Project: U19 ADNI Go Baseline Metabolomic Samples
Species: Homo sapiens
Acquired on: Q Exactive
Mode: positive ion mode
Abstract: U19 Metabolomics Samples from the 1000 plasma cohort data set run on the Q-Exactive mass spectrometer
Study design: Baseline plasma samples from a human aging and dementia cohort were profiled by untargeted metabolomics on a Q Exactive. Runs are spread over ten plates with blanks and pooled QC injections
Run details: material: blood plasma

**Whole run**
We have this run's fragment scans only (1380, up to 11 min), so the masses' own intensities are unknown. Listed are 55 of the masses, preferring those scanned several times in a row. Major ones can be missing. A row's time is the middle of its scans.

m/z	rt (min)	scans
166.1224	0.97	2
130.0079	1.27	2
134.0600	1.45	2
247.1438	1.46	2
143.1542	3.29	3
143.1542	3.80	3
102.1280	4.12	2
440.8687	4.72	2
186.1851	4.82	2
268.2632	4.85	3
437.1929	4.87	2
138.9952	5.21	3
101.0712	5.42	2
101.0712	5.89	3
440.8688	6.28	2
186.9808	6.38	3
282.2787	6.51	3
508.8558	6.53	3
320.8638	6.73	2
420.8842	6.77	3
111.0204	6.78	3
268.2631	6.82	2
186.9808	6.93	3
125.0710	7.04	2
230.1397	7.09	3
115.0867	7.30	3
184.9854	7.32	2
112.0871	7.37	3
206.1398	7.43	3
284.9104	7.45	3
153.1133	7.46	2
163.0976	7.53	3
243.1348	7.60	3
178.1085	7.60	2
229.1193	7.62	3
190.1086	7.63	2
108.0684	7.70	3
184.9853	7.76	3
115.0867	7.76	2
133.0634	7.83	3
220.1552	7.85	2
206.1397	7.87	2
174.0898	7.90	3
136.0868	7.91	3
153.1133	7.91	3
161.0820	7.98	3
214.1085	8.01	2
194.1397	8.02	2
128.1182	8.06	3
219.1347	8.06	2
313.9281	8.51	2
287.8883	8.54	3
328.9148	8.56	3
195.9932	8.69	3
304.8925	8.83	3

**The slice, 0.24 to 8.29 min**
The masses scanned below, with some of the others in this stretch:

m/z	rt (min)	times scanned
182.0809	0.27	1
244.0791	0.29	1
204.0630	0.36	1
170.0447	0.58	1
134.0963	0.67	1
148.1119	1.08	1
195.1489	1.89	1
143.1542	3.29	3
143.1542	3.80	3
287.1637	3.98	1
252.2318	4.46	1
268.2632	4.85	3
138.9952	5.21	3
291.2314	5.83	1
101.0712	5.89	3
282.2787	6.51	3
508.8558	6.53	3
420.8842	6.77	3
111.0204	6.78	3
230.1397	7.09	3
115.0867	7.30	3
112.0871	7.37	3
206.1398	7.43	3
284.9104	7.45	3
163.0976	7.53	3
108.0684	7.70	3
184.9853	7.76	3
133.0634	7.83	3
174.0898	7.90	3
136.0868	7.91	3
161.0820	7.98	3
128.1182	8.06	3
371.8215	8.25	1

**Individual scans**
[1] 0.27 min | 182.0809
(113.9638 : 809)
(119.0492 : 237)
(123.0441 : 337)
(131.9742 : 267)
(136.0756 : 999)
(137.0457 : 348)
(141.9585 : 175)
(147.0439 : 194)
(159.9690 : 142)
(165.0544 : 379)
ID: Tyrosine, NC(Cc1ccc(O)cc1)C(=O)O; C9H11NO3, [M+H]+. No standard was run. Estimated probability 0.94.
Assigned peaks:
119.0492 C8H7O+ loss of CH5NO2
123.0441 C7H7O2+ loss of C2H5NO
136.0756 C8H10NO+ tyrosine immonium
147.0439 C9H7O2+ loss of H2O + NH3
165.0544 C9H9O3+ loss of NH3
Chance of each structure for C9H11NO3 [M+H]+:
Tyrosine, NC(Cc1ccc(O)cc1)C(=O)O: 0.94
something else: 0.06

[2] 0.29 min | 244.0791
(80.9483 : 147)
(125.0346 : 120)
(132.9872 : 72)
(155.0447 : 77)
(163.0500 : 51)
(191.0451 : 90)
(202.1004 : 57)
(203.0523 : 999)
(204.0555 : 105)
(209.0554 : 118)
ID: By mass alone: 163.0500 C8H7N2O2+, 125.0346 C5H5N2O2+.

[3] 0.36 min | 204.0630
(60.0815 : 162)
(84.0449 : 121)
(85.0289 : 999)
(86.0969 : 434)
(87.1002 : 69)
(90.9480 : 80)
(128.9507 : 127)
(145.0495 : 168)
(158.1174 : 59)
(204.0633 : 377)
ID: Appears at about the same time as scan 1, and the two masses fit one molecule, C9H11NO3, as [M+H]+ there and [M+Na]+ here. So this ion is probably C9H11NNaO3+.
Assigned peaks:
84.0449 C4H6NO+
85.0289 C4H5O2+
145.0495 C7H8NNaO+•
204.0633 C9H11NNaO3+ (precursor)

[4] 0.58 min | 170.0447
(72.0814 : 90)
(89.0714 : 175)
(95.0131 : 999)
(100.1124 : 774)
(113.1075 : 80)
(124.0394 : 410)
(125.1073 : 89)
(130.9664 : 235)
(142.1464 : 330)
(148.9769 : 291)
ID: Tentatively N-(2-furoyl)glycine, O=C(O)CNC(=O)c1ccco1 (C7H7NO4, [M+H]+). Some main peaks are unassigned, so the spectrum may be mixed.

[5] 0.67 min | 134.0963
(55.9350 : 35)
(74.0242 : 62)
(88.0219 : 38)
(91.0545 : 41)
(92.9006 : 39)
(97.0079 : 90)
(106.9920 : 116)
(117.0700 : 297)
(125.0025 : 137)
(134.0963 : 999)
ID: The ion is C9H12N+. This scan alone may not settle the call.

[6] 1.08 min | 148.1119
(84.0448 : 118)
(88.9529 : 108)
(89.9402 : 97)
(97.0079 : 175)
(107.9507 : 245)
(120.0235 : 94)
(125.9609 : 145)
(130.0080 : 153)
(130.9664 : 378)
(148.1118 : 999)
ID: Ion formula probably C10H14N+. This scan alone may not settle the call.

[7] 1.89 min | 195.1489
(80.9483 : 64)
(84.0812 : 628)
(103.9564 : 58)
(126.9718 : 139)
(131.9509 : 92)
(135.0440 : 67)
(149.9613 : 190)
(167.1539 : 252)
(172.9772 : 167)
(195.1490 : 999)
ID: Ion formula probably C11H19N2O+. Estimated probability 0.77.
Assigned peaks:
84.0812 C5H10N+
167.1539 C10H19N2+ loss of CO
195.1490 C11H19N2O+ (precursor)

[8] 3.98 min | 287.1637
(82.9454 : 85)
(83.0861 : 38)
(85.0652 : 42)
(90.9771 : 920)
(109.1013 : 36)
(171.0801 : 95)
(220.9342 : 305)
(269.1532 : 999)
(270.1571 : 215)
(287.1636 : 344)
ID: Likely formula C18H22O3 ([M+H]+, ion C18H23O3+). Some main peaks are unassigned, so the spectrum may be mixed.

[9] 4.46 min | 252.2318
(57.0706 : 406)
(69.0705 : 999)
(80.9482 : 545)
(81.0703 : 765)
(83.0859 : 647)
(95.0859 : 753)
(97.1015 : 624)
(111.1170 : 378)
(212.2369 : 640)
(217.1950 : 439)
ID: A weak lead: FA 16:2 amide, C16H29NO, [M+H]+. Estimated probability 0.52.
Assigned peaks:
57.0706 C4H9+
69.0705 C5H9+
81.0703 C6H9+
83.0859 C6H11+
95.0859 C7H11+
97.1015 C7H13+
111.1170 C8H15+
217.1950 C16H25+ loss of H2O + NH3

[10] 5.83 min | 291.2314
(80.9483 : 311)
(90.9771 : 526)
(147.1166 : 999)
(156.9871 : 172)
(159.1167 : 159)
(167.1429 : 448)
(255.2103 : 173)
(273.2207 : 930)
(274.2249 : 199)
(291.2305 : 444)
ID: Likely formula C19H30O2 ([M+H]+, ion C19H31O2+). Estimated probability 0.84.
Assigned peaks:
147.1166 C11H15+
159.1167 C12H15+
167.1429 C11H19O+
255.2103 C19H27+ loss of 2 H2O
273.2207 C19H29O+ loss of H2O
291.2305 C19H31O2+ (precursor)
Chance of each structure for C19H30O2 [M+H]+:
androst-5-en-3beta,17beta-diol, CC12CCC(O)CC1=CCC1C2CCC2(C)C(O)CCC12: 0.44
something else: 0.56

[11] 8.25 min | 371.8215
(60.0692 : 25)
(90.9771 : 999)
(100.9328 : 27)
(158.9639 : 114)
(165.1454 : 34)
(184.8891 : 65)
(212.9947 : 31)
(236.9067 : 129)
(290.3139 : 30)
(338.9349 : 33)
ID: Reads as inorganic or metal-containing ion. Estimated probability 0.80.

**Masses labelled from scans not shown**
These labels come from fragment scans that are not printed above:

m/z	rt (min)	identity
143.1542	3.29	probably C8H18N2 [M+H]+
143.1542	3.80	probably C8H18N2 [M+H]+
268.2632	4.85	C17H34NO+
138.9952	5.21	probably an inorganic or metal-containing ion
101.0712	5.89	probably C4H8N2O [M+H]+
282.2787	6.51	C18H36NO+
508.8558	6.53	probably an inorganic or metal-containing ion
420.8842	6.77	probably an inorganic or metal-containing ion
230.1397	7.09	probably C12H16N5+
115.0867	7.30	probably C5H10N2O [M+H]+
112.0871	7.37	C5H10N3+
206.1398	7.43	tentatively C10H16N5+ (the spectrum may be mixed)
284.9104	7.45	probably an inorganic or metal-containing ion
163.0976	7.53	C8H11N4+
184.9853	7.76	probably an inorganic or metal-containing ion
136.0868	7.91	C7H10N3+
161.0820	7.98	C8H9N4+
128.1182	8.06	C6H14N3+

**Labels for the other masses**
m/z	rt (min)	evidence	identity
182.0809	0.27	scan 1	Tyrosine, C9H11NO3 [M+H]+
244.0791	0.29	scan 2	unknown
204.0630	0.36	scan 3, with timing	probably [M+Na]+ of the molecule that gives 182.0809 (Tyrosine)
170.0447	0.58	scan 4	tentatively N-(2-furoyl)glycine, C7H7NO4 [M+H]+ (the spectrum may be mixed)
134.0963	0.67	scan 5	probably C9H12N+
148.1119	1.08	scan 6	tentatively C10H14N+
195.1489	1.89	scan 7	tentatively C11H19N2O+
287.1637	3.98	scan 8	probably C18H22O3 [M+H]+ (the spectrum may be mixed)
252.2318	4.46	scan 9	tentatively FA 16:2 amide, C16H29NO [M+H]+
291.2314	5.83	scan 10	probably C19H30O2 [M+H]+
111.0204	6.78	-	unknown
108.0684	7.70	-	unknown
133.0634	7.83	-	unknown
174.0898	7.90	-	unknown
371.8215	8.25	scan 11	probably an inorganic or metal-containing ion

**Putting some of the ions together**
- At 0.27 min, 2 masses probably come from one molecule, Tyrosine (C9H11NO3): 182.0809 [M+H]+ and 204.0630 [M+Na]+.